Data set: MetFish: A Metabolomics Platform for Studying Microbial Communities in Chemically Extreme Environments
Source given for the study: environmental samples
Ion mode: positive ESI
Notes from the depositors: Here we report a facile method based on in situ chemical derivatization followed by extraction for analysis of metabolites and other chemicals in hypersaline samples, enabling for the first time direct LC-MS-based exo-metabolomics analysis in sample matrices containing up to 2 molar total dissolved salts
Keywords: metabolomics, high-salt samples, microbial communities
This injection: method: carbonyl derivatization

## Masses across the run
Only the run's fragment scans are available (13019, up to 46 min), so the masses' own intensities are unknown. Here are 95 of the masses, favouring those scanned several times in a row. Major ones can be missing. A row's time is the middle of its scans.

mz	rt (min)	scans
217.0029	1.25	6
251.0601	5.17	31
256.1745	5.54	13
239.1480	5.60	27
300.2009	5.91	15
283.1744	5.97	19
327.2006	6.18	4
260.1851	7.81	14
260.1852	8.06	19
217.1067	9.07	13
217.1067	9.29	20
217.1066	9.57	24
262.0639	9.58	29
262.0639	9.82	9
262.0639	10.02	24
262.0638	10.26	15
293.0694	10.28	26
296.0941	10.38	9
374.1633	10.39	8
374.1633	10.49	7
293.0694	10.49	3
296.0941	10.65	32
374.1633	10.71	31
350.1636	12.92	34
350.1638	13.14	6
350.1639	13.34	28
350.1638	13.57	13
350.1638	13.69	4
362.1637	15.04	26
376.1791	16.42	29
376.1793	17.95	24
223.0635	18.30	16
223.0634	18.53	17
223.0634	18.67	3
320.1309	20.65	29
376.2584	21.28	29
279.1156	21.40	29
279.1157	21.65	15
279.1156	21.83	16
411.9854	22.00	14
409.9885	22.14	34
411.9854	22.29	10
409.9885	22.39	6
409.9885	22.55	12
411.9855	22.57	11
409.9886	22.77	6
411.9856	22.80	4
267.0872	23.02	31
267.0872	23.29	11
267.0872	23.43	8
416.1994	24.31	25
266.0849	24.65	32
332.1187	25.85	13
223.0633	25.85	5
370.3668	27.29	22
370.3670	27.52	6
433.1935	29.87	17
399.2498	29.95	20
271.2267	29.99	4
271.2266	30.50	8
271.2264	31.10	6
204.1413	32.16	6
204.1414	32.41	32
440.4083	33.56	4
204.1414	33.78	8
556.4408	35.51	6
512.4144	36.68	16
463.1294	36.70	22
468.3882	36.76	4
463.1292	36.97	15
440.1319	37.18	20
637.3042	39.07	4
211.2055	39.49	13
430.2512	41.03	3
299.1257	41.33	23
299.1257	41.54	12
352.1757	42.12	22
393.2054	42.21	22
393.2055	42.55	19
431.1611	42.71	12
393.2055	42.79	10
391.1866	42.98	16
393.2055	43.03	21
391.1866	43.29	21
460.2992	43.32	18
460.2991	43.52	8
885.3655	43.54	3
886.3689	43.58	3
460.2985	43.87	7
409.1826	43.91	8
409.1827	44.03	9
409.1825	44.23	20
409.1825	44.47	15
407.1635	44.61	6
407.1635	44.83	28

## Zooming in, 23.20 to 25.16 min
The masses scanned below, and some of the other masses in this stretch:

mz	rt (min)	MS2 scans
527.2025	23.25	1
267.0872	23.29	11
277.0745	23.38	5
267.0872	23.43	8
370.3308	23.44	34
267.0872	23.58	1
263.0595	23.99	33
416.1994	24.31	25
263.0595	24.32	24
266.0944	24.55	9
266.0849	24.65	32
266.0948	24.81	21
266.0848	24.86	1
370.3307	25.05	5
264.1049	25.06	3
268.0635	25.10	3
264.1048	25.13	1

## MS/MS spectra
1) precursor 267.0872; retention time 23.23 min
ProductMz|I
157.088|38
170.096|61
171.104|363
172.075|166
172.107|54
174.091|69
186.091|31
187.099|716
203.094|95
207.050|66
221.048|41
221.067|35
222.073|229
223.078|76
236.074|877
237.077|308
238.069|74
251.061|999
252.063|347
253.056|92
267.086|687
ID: Best ion formula, uncertain: C13H16NO3S+. The selected precursor is its M+1 isotope peak. (p = 0.59)

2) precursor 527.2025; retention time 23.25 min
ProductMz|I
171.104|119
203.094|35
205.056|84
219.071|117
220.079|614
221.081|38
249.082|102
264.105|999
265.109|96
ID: Best ion formula, uncertain: C28H35N2O4S2+. (p = 0.69).
Assigned peaks: 219.071 C12H13NOS+•; 220.079 C12H14NOS+; 249.082 C13H15NO2S+•; 264.105 C14H18NO2S+

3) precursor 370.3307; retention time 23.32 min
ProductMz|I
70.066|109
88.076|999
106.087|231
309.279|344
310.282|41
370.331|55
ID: Likely the lipid FA 18:1 amide of diethanolamine (C22H43NO3, [M+H]+). (p = 0.75).
Assigned peaks: 70.066 C4H8N+; 88.076 C4H10NO+; 106.087 C4H12NO2+; 309.279 C20H37O2+ loss of C2H7NO; 370.331 C22H44NO3+ precursor

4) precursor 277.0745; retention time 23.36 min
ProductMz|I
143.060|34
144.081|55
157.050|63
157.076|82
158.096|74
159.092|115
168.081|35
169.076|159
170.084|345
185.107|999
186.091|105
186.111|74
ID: Tentative formulas, best first: C12H13N4O2S+ 0.83. The first would be C12H12N4O2S as [M+H]+. Assuming C12H13N4O2S+: fragments: 185.107 C12H13N2+, 169.076 C11H9N2+, 159.092 C10H11N2+, 158.096 C11H12N+, 157.076 C10H9N2+, 144.081 C10H10N+. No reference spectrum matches.

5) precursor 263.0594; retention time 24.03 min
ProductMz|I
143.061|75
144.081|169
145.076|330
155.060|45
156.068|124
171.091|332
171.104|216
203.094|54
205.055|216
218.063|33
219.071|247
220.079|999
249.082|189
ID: Losses from the precursor: CO2 to 219.071. By mass alone: 145.076 C9H9N2+, 144.081 C10H10N+, 143.061 C9H7N2+. Formula: undetermined. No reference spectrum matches.

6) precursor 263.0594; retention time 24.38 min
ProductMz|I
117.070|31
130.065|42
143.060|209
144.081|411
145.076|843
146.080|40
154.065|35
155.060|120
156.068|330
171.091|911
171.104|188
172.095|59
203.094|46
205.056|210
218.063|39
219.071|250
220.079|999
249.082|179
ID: Losses from the precursor: CO2 to 219.071. By mass alone: 145.076 C9H9N2+, 144.081 C10H10N+, 143.060 C9H7N2+. Formula: undetermined. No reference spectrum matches.

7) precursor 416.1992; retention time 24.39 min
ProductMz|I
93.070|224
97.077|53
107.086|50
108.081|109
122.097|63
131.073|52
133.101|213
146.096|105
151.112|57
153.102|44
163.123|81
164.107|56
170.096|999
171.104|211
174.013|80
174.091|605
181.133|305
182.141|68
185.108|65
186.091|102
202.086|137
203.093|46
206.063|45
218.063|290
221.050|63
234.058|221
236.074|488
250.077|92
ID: Best ion formula, uncertain: C22H30N3O3S+. (p = 0.82). Likely class: Naphthalenes.
Assigned peaks: 93.070 C7H9+; 97.077 C5H9N2+; 107.086 C8H11+; 108.081 C7H10N+; 122.097 C8H12N+; 133.101 C10H13+; 146.096 C10H12N+; 151.112 C10H15O+; 153.102 C8H13N2O+; 163.123 C10H15N2+; 164.107 C10H14NO+; 170.096 C12H12N+; 174.091 C11H12NO+; 181.133 C10H17N2O+; 185.108 C12H13N2+; 186.091 C12H12NO+; 206.063 C11H12NOS+; 218.063 C12H12NOS+; 234.058 C12H12NO2S+; 236.074 C12H14NO2S+

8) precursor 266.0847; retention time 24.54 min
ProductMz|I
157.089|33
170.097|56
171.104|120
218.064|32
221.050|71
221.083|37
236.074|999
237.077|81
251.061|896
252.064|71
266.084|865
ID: Tentatively [5-(dimethylamino)naphthalen-1-yl]sulfonylmethanol, CN(C)c1cccc2c(S(=O)(=O)CO)cccc12 (C13H15NO3S, [M+H]+). (p = 0.52). Likely class: Naphthalenes.
Ranked candidates for C13H15NO3S [M+H]+: [5-(dimethylamino)naphthalen-1-yl]sulfonylmethanol, CN(C)c1cccc2c(S(=O)(=O)CO)cccc12 (52%); not listed (48%)
Assigned peaks: 170.097 C12H12N+ loss of CH4O3S; 236.074 C12H14NO2S+ loss of CH2O; 251.061 C12H13NO3S+•; 266.084 C13H16NO3S+ precursor

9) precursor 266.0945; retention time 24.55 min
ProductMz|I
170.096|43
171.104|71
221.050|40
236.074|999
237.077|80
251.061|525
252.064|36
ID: Reads as metal adduct ion. (p = 0.78)

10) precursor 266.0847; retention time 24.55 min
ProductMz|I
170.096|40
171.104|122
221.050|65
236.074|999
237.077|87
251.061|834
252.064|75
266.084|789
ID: Tentatively [5-(dimethylamino)naphthalen-1-yl]sulfonylmethanol, CN(C)c1cccc2c(S(=O)(=O)CO)cccc12 (C13H15NO3S, [M+H]+). (p = 0.52). Likely class: Naphthalenes.
Ranked candidates for C13H15NO3S [M+H]+: [5-(dimethylamino)naphthalen-1-yl]sulfonylmethanol, CN(C)c1cccc2c(S(=O)(=O)CO)cccc12 (52%); not listed (48%)
Assigned peaks: 236.074 C12H14NO2S+ loss of CH2O; 251.061 C12H13NO3S+•; 266.084 C13H16NO3S+ precursor

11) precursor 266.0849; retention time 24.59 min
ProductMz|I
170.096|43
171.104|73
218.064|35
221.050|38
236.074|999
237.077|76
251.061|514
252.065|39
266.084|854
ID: Tentative formulas, best first: C13H16NO3S+ 0.67. The first would be C13H15NO3S as [M+H]+. Assuming C13H16NO3S+: assigned product ions: 236.074 C12H14NO2S+, 170.096 C12H12N+. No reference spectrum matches.

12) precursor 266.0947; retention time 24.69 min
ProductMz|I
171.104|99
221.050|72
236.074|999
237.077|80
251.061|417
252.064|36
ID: Reads as metal adduct ion. (p = 0.78)

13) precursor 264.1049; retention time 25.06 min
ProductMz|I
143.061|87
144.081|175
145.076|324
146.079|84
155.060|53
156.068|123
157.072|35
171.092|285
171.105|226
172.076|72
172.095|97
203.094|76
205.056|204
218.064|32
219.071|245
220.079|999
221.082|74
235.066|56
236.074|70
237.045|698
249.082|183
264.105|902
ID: Ion C14H18NO2S+, likely [M+H]+ of C14H17NO2S; structure open. (p = 0.94). Likely class: Naphthalenes.
Assigned peaks: 144.081 C10H10N+; 172.076 C11H10NO+ loss of C3H8OS; 205.056 C11H11NOS+•; 219.071 C12H13NOS+•; 220.079 C12H14NOS+ loss of C2H4O; 236.074 C12H14NO2S+ loss of C2H4; 249.082 C13H15NO2S+•; 264.105 C14H18NO2S+ precursor

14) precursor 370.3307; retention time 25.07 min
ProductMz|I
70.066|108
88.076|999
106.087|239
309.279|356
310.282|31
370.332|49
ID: C22H43NO3, [M+H]+: FA 18:1 amide of diethanolamine or an isomer (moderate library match). Compound class: N-acyl amide.
Assigned peaks: 70.066 C4H8N+; 88.076 C4H10NO+; 106.087 C4H12NO2+; 309.279 C20H37O2+ loss of C2H7NO; 370.332 C22H44NO3+ precursor

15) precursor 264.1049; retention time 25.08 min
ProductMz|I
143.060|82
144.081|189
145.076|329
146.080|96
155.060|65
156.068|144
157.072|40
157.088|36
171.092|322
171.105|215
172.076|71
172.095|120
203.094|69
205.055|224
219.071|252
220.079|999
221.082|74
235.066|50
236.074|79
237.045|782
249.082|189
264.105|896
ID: Ion C14H18NO2S+, likely [M+H]+ of C14H17NO2S; structure open. (p = 0.93). Likely class: Naphthalenes.
Assigned peaks: 144.081 C10H10N+; 172.076 C11H10NO+ loss of C3H8OS; 205.055 C11H11NOS+•; 219.071 C12H13NOS+•; 220.079 C12H14NOS+ loss of C2H4O; 236.074 C12H14NO2S+ loss of C2H4; 249.082 C13H15NO2S+•; 264.105 C14H18NO2S+ precursor

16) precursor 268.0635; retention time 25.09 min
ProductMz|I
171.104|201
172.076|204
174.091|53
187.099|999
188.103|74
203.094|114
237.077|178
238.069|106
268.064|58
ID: Ion C12H14NO4S+, likely [M+H]+ of C12H13NO4S; structure open. (p = 0.94). Likely class: Naphthalenes.
Assigned peaks: 172.076 C11H10NO+ loss of CH4O3S; 174.091 C11H12NO+ loss of CH2O3S; 187.099 C12H13NO+•; 203.094 C12H13NO2+•; 268.064 C12H14NO4S+ precursor

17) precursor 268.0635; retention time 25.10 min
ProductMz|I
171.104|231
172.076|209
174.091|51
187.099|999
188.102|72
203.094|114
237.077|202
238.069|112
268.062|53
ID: Ion C12H14NO4S+, likely [M+H]+ of C12H13NO4S; structure open. (p = 0.94). Likely class: Naphthalenes.
Assigned peaks: 172.076 C11H10NO+ loss of CH4O3S; 174.091 C11H12NO+ loss of CH2O3S; 187.099 C12H13NO+•; 268.062 C12H14NO4S+ precursor

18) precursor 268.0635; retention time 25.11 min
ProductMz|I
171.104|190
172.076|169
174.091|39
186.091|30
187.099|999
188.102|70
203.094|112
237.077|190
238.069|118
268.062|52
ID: Ion C12H14NO4S+, likely [M+H]+ of C12H13NO4S; structure open. (p = 0.94). Likely class: Naphthalenes.
Assigned peaks: 172.076 C11H10NO+ loss of CH4O3S; 187.099 C12H13NO+•; 203.094 C12H13NO2+•; 268.062 C12H14NO4S+ precursor

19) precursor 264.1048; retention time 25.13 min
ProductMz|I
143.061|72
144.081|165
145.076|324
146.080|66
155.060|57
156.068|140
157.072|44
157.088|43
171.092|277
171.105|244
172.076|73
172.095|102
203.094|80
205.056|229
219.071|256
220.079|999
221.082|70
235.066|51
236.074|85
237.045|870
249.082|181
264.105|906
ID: Ion C14H18NO2S+, likely [M+H]+ of C14H17NO2S; structure open. (p = 0.93). Likely class: Naphthalenes.
Assigned peaks: 144.081 C10H10N+; 172.076 C11H10NO+ loss of C3H8OS; 205.056 C11H11NOS+•; 219.071 C12H13NOS+•; 220.079 C12H14NOS+ loss of C2H4O; 236.074 C12H14NO2S+ loss of C2H4; 249.082 C13H15NO2S+•; 264.105 C14H18NO2S+ precursor

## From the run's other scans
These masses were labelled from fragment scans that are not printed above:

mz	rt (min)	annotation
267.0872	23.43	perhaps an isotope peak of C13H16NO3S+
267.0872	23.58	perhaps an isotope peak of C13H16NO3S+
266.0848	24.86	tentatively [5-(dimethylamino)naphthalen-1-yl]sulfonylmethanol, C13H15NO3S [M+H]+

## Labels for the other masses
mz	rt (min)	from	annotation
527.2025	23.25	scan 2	tentatively C28H35N2O4S2+
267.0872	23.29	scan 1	perhaps an isotope peak of C13H16NO3S+
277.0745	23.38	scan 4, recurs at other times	unknown (perhaps background, or a peak's tail)
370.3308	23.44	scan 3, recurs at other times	likely FA 18:1 amide of diethanolamine, C22H43NO3 [M+H]+, usually a lab contaminant (perhaps background, or a peak's tail)
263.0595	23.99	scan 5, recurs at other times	unknown (perhaps background, or a peak's tail)
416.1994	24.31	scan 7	tentatively C22H30N3O3S+
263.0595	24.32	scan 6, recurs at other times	unknown (perhaps background, or a peak's tail)
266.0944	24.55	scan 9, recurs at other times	probably a metal adduct ion (perhaps background, or a peak's tail)
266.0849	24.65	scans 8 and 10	tentatively [5-(dimethylamino)naphthalen-1-yl]sulfonylmethanol, C13H15NO3S [M+H]+
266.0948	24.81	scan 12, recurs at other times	probably a metal adduct ion (perhaps background, or a peak's tail)
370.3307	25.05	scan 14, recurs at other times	tentatively FA 18:1 amide of diethanolamine or an isomer, C22H43NO3 [M+H]+, usually a lab contaminant (perhaps background, or a peak's tail)
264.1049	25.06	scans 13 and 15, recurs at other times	probably C14H17NO2S [M+H]+ (perhaps background, or a peak's tail)
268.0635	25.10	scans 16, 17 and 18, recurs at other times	probably C12H13NO4S [M+H]+ (perhaps background, or a peak's tail)
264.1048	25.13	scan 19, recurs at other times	probably C14H17NO2S [M+H]+ (perhaps background, or a peak's tail)